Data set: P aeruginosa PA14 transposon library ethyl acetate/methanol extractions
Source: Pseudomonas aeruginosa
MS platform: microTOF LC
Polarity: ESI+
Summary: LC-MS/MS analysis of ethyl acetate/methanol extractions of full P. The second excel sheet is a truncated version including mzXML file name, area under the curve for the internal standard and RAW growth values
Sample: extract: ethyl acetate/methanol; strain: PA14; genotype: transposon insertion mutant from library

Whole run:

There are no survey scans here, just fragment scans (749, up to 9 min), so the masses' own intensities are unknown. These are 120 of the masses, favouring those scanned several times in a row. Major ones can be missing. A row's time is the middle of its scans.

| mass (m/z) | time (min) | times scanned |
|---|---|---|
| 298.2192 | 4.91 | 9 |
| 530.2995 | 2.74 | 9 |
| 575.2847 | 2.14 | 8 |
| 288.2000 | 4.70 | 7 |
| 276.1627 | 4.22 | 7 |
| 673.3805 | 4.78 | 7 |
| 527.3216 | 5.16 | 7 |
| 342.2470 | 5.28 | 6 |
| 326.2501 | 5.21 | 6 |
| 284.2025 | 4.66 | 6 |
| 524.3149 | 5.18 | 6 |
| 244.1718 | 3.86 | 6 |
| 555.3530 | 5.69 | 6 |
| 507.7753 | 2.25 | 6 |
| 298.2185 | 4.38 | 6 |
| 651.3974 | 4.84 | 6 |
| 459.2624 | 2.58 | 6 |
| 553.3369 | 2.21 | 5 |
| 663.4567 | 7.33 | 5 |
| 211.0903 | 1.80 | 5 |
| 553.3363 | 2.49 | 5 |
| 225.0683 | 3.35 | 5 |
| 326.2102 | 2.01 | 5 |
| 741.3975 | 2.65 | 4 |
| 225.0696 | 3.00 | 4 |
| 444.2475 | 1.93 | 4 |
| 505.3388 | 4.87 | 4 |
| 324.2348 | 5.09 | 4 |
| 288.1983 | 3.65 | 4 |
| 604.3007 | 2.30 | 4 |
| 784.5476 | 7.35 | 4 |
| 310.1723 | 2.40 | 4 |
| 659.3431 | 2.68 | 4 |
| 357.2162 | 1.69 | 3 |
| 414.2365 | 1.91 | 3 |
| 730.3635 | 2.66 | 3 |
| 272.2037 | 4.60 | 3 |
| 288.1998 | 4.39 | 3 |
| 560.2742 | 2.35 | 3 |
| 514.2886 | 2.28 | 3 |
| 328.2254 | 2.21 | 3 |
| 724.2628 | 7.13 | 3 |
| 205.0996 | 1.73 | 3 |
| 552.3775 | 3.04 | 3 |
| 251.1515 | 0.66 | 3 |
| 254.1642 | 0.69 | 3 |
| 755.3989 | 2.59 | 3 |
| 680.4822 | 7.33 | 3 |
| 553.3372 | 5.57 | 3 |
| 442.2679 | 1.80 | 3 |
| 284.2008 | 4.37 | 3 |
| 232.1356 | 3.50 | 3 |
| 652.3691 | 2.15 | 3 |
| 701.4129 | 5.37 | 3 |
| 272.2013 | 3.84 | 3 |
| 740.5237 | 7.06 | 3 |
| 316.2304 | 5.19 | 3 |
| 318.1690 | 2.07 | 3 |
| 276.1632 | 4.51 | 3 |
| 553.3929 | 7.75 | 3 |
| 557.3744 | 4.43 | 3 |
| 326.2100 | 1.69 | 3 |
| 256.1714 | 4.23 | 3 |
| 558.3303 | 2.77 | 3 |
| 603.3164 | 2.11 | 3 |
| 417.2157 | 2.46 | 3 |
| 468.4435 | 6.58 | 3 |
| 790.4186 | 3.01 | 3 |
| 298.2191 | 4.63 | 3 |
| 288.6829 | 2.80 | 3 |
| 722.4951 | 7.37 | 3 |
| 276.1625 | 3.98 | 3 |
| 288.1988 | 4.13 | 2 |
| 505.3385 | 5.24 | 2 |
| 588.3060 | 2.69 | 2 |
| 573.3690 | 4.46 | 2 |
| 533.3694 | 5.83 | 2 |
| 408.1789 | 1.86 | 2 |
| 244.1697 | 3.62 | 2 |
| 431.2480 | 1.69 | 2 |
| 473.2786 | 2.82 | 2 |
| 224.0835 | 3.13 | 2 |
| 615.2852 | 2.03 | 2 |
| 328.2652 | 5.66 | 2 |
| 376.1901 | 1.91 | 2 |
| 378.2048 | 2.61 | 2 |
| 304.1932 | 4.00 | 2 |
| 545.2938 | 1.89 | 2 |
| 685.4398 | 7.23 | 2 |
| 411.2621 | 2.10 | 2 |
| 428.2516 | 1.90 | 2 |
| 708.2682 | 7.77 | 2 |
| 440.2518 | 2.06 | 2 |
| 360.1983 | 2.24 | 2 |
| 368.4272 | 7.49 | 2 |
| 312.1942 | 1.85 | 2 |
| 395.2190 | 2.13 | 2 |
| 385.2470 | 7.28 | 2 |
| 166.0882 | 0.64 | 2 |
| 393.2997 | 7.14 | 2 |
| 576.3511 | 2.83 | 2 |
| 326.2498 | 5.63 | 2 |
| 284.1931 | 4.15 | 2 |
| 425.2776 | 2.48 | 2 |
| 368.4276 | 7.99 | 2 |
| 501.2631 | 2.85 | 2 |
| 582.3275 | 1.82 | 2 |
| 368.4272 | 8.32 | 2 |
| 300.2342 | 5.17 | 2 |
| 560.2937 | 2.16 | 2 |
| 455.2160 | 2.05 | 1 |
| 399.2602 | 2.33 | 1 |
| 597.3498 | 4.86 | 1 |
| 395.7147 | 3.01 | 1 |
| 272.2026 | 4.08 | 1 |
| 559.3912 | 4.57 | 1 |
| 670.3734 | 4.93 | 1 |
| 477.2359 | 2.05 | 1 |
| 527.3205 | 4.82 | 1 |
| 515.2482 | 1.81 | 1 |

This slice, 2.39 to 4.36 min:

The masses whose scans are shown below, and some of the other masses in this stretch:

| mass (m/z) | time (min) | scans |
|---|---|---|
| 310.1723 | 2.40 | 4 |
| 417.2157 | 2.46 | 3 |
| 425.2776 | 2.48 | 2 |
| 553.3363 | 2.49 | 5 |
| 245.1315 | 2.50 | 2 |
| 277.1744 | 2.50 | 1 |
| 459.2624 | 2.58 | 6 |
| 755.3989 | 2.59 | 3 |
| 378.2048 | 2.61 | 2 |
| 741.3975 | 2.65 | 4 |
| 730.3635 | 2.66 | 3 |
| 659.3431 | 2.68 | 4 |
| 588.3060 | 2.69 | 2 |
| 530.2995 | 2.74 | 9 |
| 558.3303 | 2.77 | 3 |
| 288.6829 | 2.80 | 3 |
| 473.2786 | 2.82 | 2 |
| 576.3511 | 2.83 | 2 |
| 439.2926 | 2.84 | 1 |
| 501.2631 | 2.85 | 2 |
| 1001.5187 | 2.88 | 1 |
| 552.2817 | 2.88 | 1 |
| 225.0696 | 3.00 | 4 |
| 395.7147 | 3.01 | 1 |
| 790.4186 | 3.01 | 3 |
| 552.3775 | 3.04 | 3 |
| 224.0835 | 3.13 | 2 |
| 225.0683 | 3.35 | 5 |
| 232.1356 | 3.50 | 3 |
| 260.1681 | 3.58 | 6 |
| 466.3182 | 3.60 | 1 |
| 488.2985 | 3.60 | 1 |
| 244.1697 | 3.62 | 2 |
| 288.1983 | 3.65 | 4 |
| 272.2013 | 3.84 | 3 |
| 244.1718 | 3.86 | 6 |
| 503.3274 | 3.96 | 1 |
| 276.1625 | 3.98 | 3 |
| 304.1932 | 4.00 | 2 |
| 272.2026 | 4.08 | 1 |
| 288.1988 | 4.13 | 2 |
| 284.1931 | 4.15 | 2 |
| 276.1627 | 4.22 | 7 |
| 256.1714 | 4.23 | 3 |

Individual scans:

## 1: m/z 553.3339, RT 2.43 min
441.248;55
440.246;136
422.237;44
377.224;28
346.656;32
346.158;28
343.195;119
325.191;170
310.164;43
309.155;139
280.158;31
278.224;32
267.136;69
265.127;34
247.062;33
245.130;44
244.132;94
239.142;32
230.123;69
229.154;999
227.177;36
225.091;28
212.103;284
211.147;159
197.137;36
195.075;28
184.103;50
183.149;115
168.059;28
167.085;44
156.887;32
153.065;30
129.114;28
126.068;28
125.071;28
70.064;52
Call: Likely formula C26H44N6O7 ([M+H]+, ion C26H45N6O7+). A better scan would help confirm this. Confidence 0.79.
Peaks: 440.246 C20H34N5O6+ (C6H11NO lost); 422.237 C20H32N5O5+ (C6H13NO2 lost); 325.191 C15H25N4O4+; 244.132 C15H18NO2+; 230.123 C8H16N5O3+; 229.154 C11H21N2O3+; 212.103 C9H14N3O3+; 211.147 C16H19+; 183.149 C10H19N2O+; 167.085 C13H11+; 70.064 C4H8N+

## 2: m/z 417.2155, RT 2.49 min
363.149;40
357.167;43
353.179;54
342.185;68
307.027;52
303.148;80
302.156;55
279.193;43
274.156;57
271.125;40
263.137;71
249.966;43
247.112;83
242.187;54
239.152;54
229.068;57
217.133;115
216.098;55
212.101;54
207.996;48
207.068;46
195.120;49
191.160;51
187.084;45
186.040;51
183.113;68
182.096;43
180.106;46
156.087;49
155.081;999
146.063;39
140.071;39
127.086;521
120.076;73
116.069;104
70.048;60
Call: Likely formula C21H28N4O5 ([M+H]+, ion C21H29N4O5+). A better scan would help confirm this. Confidence 0.70.
Peaks: 353.179 C16H25N4O5+ (C5H4 lost); 342.185 C19H24N3O3+ (C2H5NO2 lost); 271.125 C19H15N2+; 247.112 C18H15O+; 242.187 C12H24N3O2+ (C9H5NO3 lost); 217.133 C13H17N2O+; 216.098 C8H14N3O4+; 212.101 C9H14N3O3+; 186.040 C7H8NO5+; 183.113 C9H15N2O2+; 182.096 C13H12N+; 155.081 C7H11N2O2+; 127.086 C6H11N2O+; 120.076 C3H10N3O2+
Ranked candidates for C21H28N4O5 [M+H]+: 0.11 NC(Cc1ccccc1)C(=O)N1CCCC1C(=O)NCC(=O)N1CCCC1C(=O)O; 0.04 NCC(=O)N1CCCC1C(=O)NC(Cc1ccccc1)C(=O)N1CCCC1C(=O)O (in silico); 0.85 not listed

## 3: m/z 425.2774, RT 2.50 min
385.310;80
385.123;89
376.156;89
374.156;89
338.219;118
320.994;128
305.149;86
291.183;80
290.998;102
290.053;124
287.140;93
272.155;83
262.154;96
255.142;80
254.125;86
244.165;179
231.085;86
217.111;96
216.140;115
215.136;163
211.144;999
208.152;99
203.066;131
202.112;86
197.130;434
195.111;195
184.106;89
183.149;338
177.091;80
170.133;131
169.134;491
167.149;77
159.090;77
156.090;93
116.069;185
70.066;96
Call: Likely formula C21H36N4O5 ([M+H]+, ion C21H37N4O5+). A better scan would help confirm this. Confidence 0.90.
Peaks: 262.154 C14H20N3O2+ (C7H17NO3 lost); 255.142 C11H19N4O3+ (C10H18O2 lost); 244.165 C11H22N3O3+ (C10H15NO2 lost); 216.140 C14H18NO+; 211.144 C11H19N2O2+; 203.066 C7H11N2O5+; 197.130 C10H17N2O2+; 195.111 C10H15N2O2+; 184.106 C8H14N3O2+; 183.149 C10H19N2O+; 177.091 C11H13O2+; 169.134 C9H17N2O+; 159.090 C10H11N2+; 70.066 C4H8N+
Ranked candidates for C21H36N4O5 [M+H]+: 0.12 CC(C)CC(N)C(=O)N1CCCC1C(=O)NC(C(=O)N1CCCC1C(=O)O)C(C)C (in silico); 0.04 CCC(C)C(N)C(=O)N1CCCC1C(=O)NC(C(=O)N1CCCC1C(=O)O)C(C)C (in silico); 0.84 not listed

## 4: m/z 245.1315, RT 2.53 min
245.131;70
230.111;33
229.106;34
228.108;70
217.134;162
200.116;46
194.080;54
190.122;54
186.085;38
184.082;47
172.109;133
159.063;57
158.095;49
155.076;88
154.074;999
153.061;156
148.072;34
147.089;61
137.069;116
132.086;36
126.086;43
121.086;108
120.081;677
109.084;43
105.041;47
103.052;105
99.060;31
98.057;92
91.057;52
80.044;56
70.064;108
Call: Likely cyclo(L-Phe-D-Pro), O=C1NC(Cc2ccccc2)C(=O)N2CCCC12 or a close isomer (C14H16N2O2, [M+H]+). Confidence 0.81.
Peaks: 245.131 C14H17N2O2+ (precursor); 217.134 C13H17N2O+ (CO lost); 190.122 C12H16NO+ (C2HNO lost); 158.095 C11H12N+ (C3H5NO2 lost); 137.069 C7H9N2O+ (C7H8O lost); 120.081 C8H10N+ (C6H7NO2 lost); 103.052 C8H7+ (C6H10N2O2 lost); 70.064 C4H8N+ (C10H9NO2 lost)

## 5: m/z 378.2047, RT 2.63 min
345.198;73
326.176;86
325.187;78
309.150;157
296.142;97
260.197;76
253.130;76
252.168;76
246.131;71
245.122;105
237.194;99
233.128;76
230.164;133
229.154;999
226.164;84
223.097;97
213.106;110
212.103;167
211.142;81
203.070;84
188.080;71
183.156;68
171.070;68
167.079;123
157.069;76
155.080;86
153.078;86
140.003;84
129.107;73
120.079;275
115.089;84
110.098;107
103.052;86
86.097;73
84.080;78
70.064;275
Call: Tentative composition C19H28N3O5+. A better scan would help confirm this. Confidence 0.77.
Peaks: 296.142 C17H18N3O2+; 246.131 C11H20NO5+ (C8H8N2 lost); 237.194 C14H25N2O+ (C5H3NO4 lost); 233.128 C13H17N2O2+ (C6H11NO3 lost); 230.164 C14H20N3+ (C5H8O5 lost); 229.154 C11H21N2O3+ (C8H7NO2 lost); 223.097 C12H15O4+ (C7H13N3O lost); 212.103 C9H14N3O3+ (C10H14O2 lost); 211.142 C11H19N2O2+ (C8H9NO3 lost); 203.070 C12H11O3+ (C7H17N3O2 lost); 155.080 C7H11N2O2+; 120.079 C8H10N+; 110.098 C7H12N+; 103.052 C3H7N2O2+; 86.097 C5H12N+; 84.080 C5H10N+; 70.064 C4H8N+

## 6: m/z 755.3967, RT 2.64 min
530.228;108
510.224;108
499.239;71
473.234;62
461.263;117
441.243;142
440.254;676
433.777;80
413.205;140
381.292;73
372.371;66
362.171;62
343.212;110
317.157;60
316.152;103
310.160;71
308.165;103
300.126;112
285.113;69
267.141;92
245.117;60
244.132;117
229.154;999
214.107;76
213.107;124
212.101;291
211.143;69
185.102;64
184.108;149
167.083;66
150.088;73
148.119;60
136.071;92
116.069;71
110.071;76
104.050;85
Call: Likely formula C33H54N8O12 ([M+H]+, ion C33H55N8O12+). A better scan would help confirm this. Confidence 0.82.
Peaks: 372.371 C20H46N5O+; 184.108 C8H14N3O2+; 167.083 C8H11N2O2+; 150.088 C4H12N3O3+; 136.071 C3H10N3O3+; 110.071 C5H8N3+; 104.050 C7H6N+

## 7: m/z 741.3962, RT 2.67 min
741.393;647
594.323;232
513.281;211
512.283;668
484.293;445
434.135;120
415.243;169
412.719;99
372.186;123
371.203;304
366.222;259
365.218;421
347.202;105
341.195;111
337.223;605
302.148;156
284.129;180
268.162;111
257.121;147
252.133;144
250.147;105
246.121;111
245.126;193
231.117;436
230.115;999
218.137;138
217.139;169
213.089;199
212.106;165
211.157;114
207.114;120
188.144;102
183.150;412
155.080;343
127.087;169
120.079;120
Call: Tentatively CCC(C)C(NC(=O)C1CCCN1C(=O)CNC(=O)C1CCCN1C(=O)C(N)Cc1ccccc1)C(=O)N1CCCC1C(=O)NC(CC(N)=O)C(=O)O or a related isomer (C36H52N8O9, [M+H]+). Confidence 0.59.
Peaks: 741.393 C36H53N8O9+ (precursor); 268.162 C8H22N5O5+; 217.139 C7H17N6O2+; 212.106 C14H14NO+; 207.114 C11H15N2O2+; 188.144 C13H18N+; 183.150 C10H19N2O+; 127.087 C6H11N2O+; 120.079 C8H10N+

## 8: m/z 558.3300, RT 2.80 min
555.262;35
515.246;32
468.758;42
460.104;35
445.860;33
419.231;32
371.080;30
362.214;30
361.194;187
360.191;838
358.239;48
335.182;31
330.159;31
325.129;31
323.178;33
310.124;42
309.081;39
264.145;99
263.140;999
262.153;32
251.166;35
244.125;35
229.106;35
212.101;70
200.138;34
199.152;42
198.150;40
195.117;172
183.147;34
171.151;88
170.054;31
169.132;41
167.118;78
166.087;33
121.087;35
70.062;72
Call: Tentative composition C29H44N5O6+. Confidence 0.55.
Peaks: 358.239 C22H32NO3+; 195.117 C15H15+; 171.151 C9H19N2O+; 167.118 C9H15N2O+

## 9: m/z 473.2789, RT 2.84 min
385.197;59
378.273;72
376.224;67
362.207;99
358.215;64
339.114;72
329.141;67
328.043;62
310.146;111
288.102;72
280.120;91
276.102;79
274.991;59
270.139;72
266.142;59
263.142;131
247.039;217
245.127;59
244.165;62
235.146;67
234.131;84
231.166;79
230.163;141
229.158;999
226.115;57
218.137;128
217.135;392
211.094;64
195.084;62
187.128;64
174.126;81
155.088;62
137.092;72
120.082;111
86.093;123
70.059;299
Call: Likely formula C25H36N4O5 ([M+H]+, ion C25H37N4O5+). A better scan would help confirm this. Confidence 0.87.
Peaks: 385.197 C23H29O5+ (C2H8N4 lost); 376.224 C20H30N3O4+ (C5H7NO lost); 280.120 C14H18NO5+ (C11H19N3 lost); 263.142 C19H19O+; 244.165 C11H22N3O3+; 234.131 C10H20NO5+; 229.158 C16H21O+; 217.135 C13H17N2O+; 174.126 C12H16N+; 137.092 C4H13N2O3+; 120.082 C8H10N+
Ranked candidates for C25H36N4O5 [M+H]+: 0.15 CCC(C)C(NC(=O)C1CCCN1C(=O)C(Cc1ccccc1)NC(=O)C1CCCN1)C(=O)O (in silico); 0.03 CC(C)CC(NC(=O)C1CCCN1C(=O)C(Cc1ccccc1)NC(=O)C1CCCN1)C(=O)O (in silico); 0.82 not listed

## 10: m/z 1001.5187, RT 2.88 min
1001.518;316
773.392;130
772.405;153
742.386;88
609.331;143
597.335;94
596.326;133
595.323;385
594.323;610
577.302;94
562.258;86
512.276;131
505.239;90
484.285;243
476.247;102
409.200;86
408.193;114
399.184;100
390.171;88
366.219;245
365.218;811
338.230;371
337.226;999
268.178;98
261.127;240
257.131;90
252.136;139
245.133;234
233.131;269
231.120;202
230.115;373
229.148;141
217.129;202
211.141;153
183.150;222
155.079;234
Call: Tentatively CCC(C)C(NC(=O)C1CCCN1C(=O)CNC(=O)C1CCCN1C(=O)C(Cc1ccccc1)NC(=O)C1CCCN1C(=O)C(N)Cc1ccc(O)cc1)C(=O)N1CCCC1C(=O)NC(CC(N)=O)C(=O)O or a related isomer (C50H68N10O12, [M+H]+). Confidence 0.50. Likely class: Carboxylic acids and derivatives.
Peaks: 1001.518 C50H69N10O12+ (precursor); 183.150 C10H19N2O+
Ranked candidates for C50H68N10O12 [M+H]+: 0.38 CCC(C)C(NC(=O)C1CCCN1C(=O)CNC(=O)C1CCCN1C(=O)C(Cc1ccccc1)NC(=O)C1CCCN1C(=O)C(N)Cc1ccc(O)cc1)C(=O)N1CCCC1C(=O)NC(CC(N)=O)C(=O)O; 0.62 not listed

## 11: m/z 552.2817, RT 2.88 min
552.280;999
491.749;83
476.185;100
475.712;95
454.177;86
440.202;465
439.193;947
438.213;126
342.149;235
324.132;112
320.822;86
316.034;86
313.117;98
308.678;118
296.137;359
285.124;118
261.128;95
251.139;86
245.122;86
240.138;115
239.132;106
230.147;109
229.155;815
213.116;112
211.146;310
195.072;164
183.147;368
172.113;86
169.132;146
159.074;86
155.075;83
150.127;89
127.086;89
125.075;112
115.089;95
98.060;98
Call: Tentatively CCC(C)C(NC(=O)C1CCCN1C(=O)CNC(=O)C1CCCN1C(=O)C(N)Cc1ccccc1)C(=O)O or a related isomer (C27H39N5O6, [M+Na]+). This ion alone may not settle the call. Confidence 0.50.
Peaks: 552.280 C27H39N5NaO6+ (precursor); 342.149 C21H21NNaO2+; 239.132 C14H15N4+; 230.147 C8H21N3NaO3+; 172.113 C12H14N+; 159.074 C4H12N2NaO3+; 127.086 C6H11N2O+; 98.060 C5H8NO+

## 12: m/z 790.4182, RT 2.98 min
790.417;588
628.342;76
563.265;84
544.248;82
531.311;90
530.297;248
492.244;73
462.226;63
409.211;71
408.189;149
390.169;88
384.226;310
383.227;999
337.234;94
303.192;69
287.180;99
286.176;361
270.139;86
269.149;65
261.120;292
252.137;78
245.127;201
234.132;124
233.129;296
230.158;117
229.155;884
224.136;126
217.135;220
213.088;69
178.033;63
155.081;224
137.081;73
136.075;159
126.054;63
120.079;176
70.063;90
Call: Tentatively CCC(C)C(NC(=O)C1CCCN1C(=O)CNC(=O)C1CCCN1C(=O)C(Cc1ccccc1)NC(=O)C1CCCN1C(=O)C(N)Cc1ccc(O)cc1)C(=O)O or a related isomer (C41H55N7O9, [M+H]+). Confidence 0.66.
Peaks: 790.417 C41H56N7O9+ (precursor); 270.139 C7H20N5O6+; 233.129 C13H17N2O2+; 229.155 C11H21N2O3+; 224.136 C6H18N5O4+; 217.135 C13H17N2O+; 155.081 C7H11N2O2+; 136.075 C8H10NO+; 120.079 C8H10N+

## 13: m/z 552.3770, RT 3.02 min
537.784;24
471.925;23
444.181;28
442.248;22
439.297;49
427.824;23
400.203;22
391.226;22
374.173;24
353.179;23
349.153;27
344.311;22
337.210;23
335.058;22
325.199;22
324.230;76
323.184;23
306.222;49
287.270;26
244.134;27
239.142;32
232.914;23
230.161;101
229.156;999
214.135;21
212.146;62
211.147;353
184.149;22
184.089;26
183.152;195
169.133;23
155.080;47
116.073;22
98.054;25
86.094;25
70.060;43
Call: Likely formula C28H49N5O6 ([M+H]+, ion C28H50N5O6+). Confidence 0.88.
Peaks: 439.297 C27H39N2O3+; 324.230 C17H30N3O3+; 229.156 C11H21N2O3+
Ranked candidates for C28H49N5O6 [M+H]+: 0.15 CCC(C)C(N)C(=O)N1CCCC1C(=O)NC(C(=O)N1CCCC1C(=O)NC(C(=O)O)C(C)CC)C(C)CC (in silico); 0.07 CC(C)CC(N)C(=O)N1CCCC1C(=O)NC(CC(C)C)C(=O)N1CCCC1C(=O)NC(CC(C)C)C(=O)O; 0.78 not listed

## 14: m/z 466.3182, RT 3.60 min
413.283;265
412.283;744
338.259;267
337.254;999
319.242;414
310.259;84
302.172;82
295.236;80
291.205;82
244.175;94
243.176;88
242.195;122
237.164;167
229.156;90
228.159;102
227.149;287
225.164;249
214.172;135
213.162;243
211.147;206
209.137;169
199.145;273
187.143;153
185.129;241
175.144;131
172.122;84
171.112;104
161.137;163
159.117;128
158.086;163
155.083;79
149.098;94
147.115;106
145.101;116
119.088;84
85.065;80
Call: [M+H]+ of C26H43NO6, probably glycocholic acid, CC(CCC(=O)NCC(=O)O)C1CCC2C3C(O)CC4CC(O)CCC4(C)C3CC(O)C12C. Confidence 0.86.
Peaks: 412.283 C26H38NO3+ (3 H2O lost); 319.242 C24H31+; 243.176 C17H23O+; 237.164 C18H21+; 228.159 C12H22NO3+; 225.164 C17H21+; 213.162 C16H21+; 211.147 C16H19+; 209.137 C9H21O5+; 159.117 C12H15+; 147.115 C11H15+; 145.101 C11H13+; 85.065 C5H9O+
Ranked candidates for C26H43NO6 [M+H]+: 0.86 glycocholic acid, CC(CCC(=O)NCC(=O)O)C1CCC2C3C(O)CC4CC(O)CCC4(C)C3CC(O)C12C; 0.14 not listed

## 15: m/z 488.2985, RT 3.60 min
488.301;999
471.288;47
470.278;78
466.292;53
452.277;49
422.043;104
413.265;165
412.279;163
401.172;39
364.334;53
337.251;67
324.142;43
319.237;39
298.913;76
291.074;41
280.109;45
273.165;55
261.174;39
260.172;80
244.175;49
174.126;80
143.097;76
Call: Appears at about the same time as scan 14, and the two masses fit one molecule, C26H43NO6, as [M+H]+ there and [M+Na]+ here. That would make the ion C26H43NNaO6+.

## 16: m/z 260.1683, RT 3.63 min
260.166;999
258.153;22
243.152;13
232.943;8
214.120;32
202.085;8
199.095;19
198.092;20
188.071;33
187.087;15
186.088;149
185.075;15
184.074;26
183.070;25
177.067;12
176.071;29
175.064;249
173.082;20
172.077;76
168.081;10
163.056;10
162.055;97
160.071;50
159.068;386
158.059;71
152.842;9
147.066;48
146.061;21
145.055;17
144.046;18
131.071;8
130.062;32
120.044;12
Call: Reads as calcium adduct ion (CaC15H26N+). Confidence 0.70.

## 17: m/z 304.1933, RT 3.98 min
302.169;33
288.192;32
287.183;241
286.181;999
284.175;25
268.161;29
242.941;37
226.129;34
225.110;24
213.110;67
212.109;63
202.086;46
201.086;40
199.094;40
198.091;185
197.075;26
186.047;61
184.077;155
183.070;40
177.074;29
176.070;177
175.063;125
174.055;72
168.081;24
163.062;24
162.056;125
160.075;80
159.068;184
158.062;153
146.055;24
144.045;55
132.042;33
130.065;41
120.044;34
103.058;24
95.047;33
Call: Tentative composition C18H26NO3+. Confidence 0.61.
Peaks: 286.181 C18H24NO2+ (H2O lost); 202.086 C12H12NO2+ (C6H14O lost); 176.070 C10H10NO2+ (C8H16O lost); 174.055 C10H8NO2+ (C8H18O lost); 162.056 C9H8NO2+ (C9H18O lost); 160.075 C10H10NO+ (C8H16O2 lost); 158.062 C10H8NO+ (C8H18O2 lost); 144.045 C9H6NO+ (C9H20O2 lost); 130.065 C9H8N+ (C9H18O3 lost)

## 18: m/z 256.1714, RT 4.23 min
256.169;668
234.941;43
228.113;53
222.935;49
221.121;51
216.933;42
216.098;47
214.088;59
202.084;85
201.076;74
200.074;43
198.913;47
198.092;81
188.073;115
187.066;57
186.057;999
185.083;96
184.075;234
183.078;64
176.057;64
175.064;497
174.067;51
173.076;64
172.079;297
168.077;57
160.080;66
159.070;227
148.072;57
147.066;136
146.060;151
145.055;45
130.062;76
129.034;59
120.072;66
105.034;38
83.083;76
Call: Tentative composition C17H22NO+. Some main peaks are unassigned, so the spectrum may be mixed.

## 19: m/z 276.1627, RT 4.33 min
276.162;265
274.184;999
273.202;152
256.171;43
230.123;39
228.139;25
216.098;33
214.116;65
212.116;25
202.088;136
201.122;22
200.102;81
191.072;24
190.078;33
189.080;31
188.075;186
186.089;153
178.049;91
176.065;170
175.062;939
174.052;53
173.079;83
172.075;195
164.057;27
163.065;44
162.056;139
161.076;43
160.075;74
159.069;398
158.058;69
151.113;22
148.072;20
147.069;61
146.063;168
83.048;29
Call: Composition C16H22NO3+; not identified further. A better scan would help confirm this.

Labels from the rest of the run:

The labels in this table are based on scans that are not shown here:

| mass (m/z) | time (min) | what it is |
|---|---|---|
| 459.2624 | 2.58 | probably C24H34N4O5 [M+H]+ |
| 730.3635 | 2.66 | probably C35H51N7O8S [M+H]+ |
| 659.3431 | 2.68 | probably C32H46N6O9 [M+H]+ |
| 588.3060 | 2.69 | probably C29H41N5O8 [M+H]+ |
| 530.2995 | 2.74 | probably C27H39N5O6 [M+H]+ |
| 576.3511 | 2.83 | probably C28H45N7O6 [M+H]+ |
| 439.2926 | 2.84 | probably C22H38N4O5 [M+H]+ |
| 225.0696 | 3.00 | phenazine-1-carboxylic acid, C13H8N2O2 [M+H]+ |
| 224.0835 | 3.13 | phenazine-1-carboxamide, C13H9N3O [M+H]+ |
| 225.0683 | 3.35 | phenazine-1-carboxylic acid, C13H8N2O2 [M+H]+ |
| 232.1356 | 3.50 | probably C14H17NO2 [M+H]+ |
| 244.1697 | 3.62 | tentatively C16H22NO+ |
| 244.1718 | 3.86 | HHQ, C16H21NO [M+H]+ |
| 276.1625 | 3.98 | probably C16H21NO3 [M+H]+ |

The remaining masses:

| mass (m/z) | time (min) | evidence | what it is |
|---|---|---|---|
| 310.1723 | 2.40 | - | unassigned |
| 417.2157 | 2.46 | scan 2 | probably C21H28N4O5 [M+H]+ |
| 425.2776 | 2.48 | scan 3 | probably C21H36N4O5 [M+H]+ |
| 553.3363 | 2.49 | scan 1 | probably C26H44N6O7 [M+H]+ |
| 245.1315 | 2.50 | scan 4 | likely cyclo(L-Phe-D-Pro) or an isomer, C14H16N2O2 [M+H]+ |
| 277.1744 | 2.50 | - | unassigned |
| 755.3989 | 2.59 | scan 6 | probably C33H54N8O12 [M+H]+ |
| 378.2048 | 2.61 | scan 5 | tentatively C19H28N3O5+ |
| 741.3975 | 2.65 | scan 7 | tentatively CCC(C)C(NC(=O)C1CCCN1C(=O)CNC(=O)C1CCCN1C(=O)C(N)Cc1ccccc1)C(=O)N1CCCC1C(=O)NC(CC(N)=O)C(=O)O or an isomer, C36H52N8O9 [M+H]+ |
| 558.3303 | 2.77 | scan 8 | tentatively C29H44N5O6+ |
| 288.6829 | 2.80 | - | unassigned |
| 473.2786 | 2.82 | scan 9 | probably C25H36N4O5 [M+H]+ |
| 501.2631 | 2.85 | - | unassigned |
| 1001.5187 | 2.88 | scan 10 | tentatively CCC(C)C(NC(=O)C1CCCN1C(=O)CNC(=O)C1CCCN1C(=O)C(Cc1ccccc1)NC(=O)C1CCCN1C(=O)C(N)Cc1ccc(O)cc1)C(=O)N1CCCC1C(=O)NC(CC(N)=O)C(=O)O or an isomer, C50H68N10O12 [M+H]+ |
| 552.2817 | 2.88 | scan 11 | tentatively CCC(C)C(NC(=O)C1CCCN1C(=O)CNC(=O)C1CCCN1C(=O)C(N)Cc1ccccc1)C(=O)O or an isomer, C27H39N5O6 [M+Na]+ |
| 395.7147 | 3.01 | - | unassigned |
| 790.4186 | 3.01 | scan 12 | tentatively CCC(C)C(NC(=O)C1CCCN1C(=O)CNC(=O)C1CCCN1C(=O)C(Cc1ccccc1)NC(=O)C1CCCN1C(=O)C(N)Cc1ccc(O)cc1)C(=O)O or an isomer, C41H55N7O9 [M+H]+ |
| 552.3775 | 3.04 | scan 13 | probably C28H49N5O6 [M+H]+ |
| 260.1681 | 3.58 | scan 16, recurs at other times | probably a calcium adduct ion (perhaps background, or a peak's tail) |
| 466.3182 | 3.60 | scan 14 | likely glycocholic acid, C26H43NO6 [M+H]+ |
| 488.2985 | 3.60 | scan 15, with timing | probably [M+Na]+ of the molecule that gives 466.3182 (likely glycocholic acid) |
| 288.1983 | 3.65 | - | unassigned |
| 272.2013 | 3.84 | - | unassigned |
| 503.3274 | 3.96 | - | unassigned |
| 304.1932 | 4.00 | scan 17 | tentatively C18H26NO3+ |
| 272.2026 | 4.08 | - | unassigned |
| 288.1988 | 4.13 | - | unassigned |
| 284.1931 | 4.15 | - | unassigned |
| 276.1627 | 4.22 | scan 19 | probably C16H22NO3+ |
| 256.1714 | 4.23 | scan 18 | tentatively C17H22NO+ (the spectrum may be mixed) |

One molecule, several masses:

- At 3.60 min, 2 masses probably come from one molecule, likely glycocholic acid (C26H43NO6): 466.3182 [M+H]+ and 488.2985 [M+Na]+.